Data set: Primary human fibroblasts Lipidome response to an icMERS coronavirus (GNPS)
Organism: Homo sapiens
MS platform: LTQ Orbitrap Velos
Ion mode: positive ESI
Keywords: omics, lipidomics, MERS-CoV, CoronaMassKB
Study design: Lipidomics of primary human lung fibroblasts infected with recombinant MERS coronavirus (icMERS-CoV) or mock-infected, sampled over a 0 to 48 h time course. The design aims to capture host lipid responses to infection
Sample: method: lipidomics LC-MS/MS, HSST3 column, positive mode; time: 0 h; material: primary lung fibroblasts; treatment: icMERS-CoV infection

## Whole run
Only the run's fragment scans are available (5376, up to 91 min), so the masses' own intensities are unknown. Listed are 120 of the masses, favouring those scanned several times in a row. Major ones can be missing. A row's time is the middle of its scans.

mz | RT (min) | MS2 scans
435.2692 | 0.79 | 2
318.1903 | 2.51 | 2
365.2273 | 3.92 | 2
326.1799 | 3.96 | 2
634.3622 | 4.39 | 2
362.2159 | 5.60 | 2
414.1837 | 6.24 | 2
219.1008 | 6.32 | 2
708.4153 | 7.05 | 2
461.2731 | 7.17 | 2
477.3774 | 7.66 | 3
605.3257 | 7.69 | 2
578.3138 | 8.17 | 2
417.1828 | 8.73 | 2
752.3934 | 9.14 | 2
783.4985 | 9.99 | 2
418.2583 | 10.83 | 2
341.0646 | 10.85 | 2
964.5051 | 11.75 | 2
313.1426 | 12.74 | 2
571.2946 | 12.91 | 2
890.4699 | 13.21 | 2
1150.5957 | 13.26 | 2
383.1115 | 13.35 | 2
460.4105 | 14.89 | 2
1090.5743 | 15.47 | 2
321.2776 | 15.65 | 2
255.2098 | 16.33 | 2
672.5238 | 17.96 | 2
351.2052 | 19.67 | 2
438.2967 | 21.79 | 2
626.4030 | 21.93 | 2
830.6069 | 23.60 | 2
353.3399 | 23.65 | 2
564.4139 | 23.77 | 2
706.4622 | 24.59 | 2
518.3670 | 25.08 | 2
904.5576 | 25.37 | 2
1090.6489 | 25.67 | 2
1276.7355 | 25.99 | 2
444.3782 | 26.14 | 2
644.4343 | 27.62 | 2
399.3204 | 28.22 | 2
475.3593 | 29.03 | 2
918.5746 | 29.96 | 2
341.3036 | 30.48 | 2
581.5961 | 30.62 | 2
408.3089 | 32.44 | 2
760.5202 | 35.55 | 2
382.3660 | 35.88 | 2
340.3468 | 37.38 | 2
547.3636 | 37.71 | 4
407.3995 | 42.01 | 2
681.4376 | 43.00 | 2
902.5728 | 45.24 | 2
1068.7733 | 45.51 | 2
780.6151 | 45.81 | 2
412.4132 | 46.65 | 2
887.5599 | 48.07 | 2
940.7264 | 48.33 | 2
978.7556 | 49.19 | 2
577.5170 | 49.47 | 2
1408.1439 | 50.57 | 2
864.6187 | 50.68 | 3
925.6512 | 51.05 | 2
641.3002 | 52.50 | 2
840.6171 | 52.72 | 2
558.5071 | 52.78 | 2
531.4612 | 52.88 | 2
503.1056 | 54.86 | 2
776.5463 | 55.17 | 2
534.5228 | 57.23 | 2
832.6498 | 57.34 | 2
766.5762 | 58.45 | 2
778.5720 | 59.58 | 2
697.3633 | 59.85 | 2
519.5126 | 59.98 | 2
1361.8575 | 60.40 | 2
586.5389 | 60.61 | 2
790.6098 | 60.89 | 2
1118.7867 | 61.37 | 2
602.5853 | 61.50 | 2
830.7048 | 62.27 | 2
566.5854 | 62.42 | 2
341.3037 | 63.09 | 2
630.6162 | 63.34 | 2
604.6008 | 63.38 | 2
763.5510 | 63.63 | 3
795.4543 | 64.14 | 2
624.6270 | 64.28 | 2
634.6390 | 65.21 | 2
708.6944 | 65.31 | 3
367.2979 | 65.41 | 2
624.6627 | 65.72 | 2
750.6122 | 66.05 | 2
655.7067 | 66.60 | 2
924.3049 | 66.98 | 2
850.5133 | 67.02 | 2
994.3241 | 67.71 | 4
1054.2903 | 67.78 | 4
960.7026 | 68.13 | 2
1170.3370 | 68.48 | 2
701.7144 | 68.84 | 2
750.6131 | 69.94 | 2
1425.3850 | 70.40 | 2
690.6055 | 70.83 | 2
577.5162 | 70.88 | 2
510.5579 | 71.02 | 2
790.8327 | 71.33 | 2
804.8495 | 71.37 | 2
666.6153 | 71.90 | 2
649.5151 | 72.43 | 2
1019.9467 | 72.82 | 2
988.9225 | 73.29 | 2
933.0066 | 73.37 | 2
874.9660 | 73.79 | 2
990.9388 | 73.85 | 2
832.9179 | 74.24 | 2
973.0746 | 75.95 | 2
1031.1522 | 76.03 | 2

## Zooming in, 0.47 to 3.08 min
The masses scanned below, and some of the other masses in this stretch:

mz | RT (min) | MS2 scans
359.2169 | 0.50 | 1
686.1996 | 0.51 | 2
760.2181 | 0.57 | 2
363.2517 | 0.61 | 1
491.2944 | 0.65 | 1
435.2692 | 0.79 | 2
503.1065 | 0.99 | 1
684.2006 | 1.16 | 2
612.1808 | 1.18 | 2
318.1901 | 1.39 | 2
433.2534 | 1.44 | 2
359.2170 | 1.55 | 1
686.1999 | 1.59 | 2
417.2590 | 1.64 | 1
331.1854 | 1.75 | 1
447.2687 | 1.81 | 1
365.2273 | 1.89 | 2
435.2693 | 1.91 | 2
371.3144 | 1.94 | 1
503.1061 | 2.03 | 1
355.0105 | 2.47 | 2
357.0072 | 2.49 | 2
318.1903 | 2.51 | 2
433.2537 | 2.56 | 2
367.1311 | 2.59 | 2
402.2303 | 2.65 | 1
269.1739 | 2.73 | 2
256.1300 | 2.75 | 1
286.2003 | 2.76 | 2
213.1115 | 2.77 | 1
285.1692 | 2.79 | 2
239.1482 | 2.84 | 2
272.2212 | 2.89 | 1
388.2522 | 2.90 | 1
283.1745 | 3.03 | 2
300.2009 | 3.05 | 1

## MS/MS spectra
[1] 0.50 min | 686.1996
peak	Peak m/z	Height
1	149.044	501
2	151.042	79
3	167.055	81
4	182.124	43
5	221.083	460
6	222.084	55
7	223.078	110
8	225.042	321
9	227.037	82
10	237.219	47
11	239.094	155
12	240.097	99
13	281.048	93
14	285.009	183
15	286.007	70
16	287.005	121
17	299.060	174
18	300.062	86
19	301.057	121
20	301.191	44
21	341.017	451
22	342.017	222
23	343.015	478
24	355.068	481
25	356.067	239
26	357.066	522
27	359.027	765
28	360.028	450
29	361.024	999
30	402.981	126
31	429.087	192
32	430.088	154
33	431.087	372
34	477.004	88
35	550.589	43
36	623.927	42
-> Likely siloxane background ion.

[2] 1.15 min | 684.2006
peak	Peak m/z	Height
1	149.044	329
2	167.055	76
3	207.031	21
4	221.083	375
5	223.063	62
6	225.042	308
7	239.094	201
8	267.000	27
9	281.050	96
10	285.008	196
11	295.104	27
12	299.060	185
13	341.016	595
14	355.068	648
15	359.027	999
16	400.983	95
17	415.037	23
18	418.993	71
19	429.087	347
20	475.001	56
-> Likely siloxane background ion.

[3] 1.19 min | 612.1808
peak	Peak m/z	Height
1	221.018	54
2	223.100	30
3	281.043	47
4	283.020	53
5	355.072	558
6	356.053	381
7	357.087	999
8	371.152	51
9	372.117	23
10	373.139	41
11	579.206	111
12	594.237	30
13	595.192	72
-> Likely siloxane background ion. A better scan would help confirm this.

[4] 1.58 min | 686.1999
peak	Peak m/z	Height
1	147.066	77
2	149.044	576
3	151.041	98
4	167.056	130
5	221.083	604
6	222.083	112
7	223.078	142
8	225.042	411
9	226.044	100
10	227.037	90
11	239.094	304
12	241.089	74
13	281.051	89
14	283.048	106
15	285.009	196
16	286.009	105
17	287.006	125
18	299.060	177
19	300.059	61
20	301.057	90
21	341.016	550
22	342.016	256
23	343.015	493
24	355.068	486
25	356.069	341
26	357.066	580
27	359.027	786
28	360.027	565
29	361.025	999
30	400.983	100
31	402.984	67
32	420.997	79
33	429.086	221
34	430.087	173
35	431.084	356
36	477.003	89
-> Likely siloxane background ion.

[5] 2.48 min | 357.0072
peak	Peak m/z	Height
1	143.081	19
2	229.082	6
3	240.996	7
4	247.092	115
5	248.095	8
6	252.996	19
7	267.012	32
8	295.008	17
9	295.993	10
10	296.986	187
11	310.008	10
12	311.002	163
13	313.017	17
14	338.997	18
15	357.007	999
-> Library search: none. No confident formula. Losses from the precursor: CH2O2 to 311.002, C2H4O2 to 296.986. Fragments with one fitting formula: 143.081 C6H11N2O2+.

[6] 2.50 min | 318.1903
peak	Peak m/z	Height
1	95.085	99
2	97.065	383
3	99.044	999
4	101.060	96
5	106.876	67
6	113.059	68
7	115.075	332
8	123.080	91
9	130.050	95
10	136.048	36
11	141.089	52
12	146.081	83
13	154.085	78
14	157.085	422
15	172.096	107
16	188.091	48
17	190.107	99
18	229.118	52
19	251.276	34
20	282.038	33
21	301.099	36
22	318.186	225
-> Likely formula C15H24O6 ([M+NH4]+, ion C15H28NO6+).
Fragment ions:
95.085: C7H11+
97.065: C6H9O+
99.044: C5H7O2+
101.060: C5H9O2+
113.059: C6H9O2+
115.075: C6H11O2+
123.080: C8H11O+
154.085: C8H12NO2+
157.085: C8H13O3+
172.096: C8H14NO3+
188.091: C8H14NO4+
190.107: C8H16NO4+

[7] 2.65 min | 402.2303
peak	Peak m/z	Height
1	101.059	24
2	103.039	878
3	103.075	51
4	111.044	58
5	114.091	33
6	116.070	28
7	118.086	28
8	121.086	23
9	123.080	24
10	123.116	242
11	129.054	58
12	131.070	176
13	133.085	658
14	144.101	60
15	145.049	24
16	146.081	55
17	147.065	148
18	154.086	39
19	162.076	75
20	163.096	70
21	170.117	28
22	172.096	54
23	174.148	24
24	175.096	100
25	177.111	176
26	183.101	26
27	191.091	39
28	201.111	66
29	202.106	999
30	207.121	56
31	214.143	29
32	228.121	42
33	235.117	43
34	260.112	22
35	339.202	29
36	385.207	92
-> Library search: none. Candidate ion formulas, none certain: C20H36NO5S+ 0.31; C16H36NO10+ 0.12. Fragments with one fitting formula: 162.076 C6H12NO4+, 146.081 C6H12NO3+, 144.101 C7H14NO2+, 133.085 C6H13O3+, 131.070 C6H11O3+, 129.054 C6H9O3+, 123.116 C9H15+, 111.044 C6H7O2+, 103.075 C5H11O2+, 103.039 C4H7O3+.

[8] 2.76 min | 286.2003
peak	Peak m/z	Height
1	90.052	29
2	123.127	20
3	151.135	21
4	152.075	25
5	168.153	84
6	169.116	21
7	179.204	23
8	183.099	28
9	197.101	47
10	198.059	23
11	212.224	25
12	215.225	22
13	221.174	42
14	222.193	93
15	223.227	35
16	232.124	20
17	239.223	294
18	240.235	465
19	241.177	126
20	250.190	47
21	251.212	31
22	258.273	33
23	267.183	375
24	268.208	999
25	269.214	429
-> Tentative composition C15H28NO4+. A better scan would help confirm this. Some main peaks are unassigned, so the spectrum may be mixed.

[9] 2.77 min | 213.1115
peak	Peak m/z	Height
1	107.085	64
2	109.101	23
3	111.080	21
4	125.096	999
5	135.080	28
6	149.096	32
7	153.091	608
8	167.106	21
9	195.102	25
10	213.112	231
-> Tentative composition C11H17O4+. This spectrum alone may not be enough to confirm it.
Fragment ions:
107.085: C8H11+
125.096: C8H13O+
153.091: C9H13O2+
213.112: C11H17O4+ precursor

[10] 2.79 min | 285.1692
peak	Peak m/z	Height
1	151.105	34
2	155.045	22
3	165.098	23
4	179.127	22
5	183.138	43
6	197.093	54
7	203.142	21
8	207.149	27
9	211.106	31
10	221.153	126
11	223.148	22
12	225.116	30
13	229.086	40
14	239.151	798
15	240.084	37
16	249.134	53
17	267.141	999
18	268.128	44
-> Tentative composition C15H25O5+. A better scan would help confirm this. Some main peaks are unassigned, so the spectrum may be mixed.

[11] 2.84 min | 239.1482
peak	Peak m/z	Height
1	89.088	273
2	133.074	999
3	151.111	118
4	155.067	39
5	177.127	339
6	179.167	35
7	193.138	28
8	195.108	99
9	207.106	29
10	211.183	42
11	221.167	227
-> Composition C10H23O6+; not identified further. A better scan would help confirm this. Some main peaks are unassigned, so the spectrum may be mixed.

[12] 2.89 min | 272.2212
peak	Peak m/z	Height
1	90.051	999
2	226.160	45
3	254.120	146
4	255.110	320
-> Composition C15H30NO3+; not identified further. Some main peaks are unassigned, so the spectrum may be mixed.

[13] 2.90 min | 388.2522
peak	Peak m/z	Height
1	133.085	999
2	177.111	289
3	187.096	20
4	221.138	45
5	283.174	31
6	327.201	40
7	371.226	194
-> Likely Octaethylene glycol, OCCOCCOCCOCCOCCOCCOCCOCCO or a close isomer (C16H34O9, [M+NH4]+). Likely class: Organooxygen compounds.
Fragment ions:
133.085: C6H13O3+
177.111: C8H17O4+
327.201: C14H31O8+
371.226: C16H35O9+
Possible structures for C16H34O9 [M+NH4]+ (probability):
Octaethylene glycol, OCCOCCOCCOCCOCCOCCOCCOCCO 0.46
something else 0.54

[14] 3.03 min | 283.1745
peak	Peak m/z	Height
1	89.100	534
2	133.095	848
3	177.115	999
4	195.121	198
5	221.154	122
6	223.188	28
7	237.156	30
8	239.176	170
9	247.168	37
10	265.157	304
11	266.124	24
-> Composition C12H27O7+; not identified further. A better scan would help confirm this. Some main peaks are unassigned, so the spectrum may be mixed.

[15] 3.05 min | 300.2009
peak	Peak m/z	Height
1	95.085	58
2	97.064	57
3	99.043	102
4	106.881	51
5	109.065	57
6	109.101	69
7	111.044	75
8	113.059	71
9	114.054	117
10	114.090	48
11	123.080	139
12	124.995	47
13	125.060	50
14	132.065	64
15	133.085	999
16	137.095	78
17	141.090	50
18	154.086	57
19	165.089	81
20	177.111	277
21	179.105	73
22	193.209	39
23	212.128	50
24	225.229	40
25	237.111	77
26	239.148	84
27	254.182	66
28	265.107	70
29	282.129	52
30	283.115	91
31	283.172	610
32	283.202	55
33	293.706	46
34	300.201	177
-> [M+NH4]+ of C12H26O7; best candidate, uncertain: Hexaethylene glycol, OCCOCCOCCOCCOCCOCCO.
Fragment ions:
95.085: C7H11+
97.064: C6H9O+
99.043: C5H7O2+
109.065: C7H9O+
109.101: C8H13+
111.044: C6H7O2+
113.059: C6H9O2+
123.080: C8H11O+
125.060: C7H9O2+
133.085: C6H13O3+
137.095: C9H13O+
141.090: C8H13O2+
154.086: C8H12NO2+
212.128: C11H18NO3+
239.148: C10H23O6+
300.201: C12H30NO7+ precursor
Possible structures for C12H26O7 [M+NH4]+ (probability):
Hexaethylene glycol, OCCOCCOCCOCCOCCOCCO 0.58
something else 0.42

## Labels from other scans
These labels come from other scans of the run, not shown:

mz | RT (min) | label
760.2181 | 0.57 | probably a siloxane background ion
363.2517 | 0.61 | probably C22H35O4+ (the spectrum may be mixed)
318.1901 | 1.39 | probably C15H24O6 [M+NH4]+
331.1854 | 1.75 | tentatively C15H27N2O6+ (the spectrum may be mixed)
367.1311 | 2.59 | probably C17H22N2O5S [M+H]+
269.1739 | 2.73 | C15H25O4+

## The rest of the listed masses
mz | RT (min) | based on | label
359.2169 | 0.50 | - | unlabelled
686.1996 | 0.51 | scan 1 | probably a siloxane background ion
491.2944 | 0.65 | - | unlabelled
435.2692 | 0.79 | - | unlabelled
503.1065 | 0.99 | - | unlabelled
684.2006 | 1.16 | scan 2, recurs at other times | probably a siloxane background ion (perhaps background, or a peak's tail)
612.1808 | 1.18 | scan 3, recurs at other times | probably a siloxane background ion (perhaps background, or a peak's tail)
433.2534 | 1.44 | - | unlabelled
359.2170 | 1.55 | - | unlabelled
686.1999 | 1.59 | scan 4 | probably a siloxane background ion
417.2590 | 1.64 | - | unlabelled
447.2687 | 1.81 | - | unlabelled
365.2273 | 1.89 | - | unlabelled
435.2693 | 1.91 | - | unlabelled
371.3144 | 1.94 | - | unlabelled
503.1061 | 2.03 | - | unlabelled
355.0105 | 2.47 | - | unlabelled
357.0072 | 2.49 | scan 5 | unlabelled
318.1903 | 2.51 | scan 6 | probably C15H24O6 [M+NH4]+
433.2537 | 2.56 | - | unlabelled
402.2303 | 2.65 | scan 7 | unlabelled
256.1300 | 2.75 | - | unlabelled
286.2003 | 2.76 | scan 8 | tentatively C15H28NO4+ (the spectrum may be mixed)
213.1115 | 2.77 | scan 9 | tentatively C11H17O4+
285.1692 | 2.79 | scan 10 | tentatively C15H25O5+ (the spectrum may be mixed)
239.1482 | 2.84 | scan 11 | probably C10H23O6+ (the spectrum may be mixed)
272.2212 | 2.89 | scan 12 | probably C15H30NO3+ (the spectrum may be mixed)
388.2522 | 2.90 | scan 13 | likely Octaethylene glycol or an isomer, C16H34O9 [M+NH4]+, usually a lab contaminant
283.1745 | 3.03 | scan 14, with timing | probably [M+H]+ of the molecule that gives 300.2009 (tentatively Hexaethylene glycol), usually a lab contaminant
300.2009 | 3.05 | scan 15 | tentatively Hexaethylene glycol, C12H26O7 [M+NH4]+, usually a lab contaminant

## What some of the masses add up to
- At 3.05 min, 2 masses probably come from one molecule, tentatively Hexaethylene glycol (C12H26O7), usually a lab contaminant: 300.2009 [M+NH4]+ and 283.1745 [M+H]+.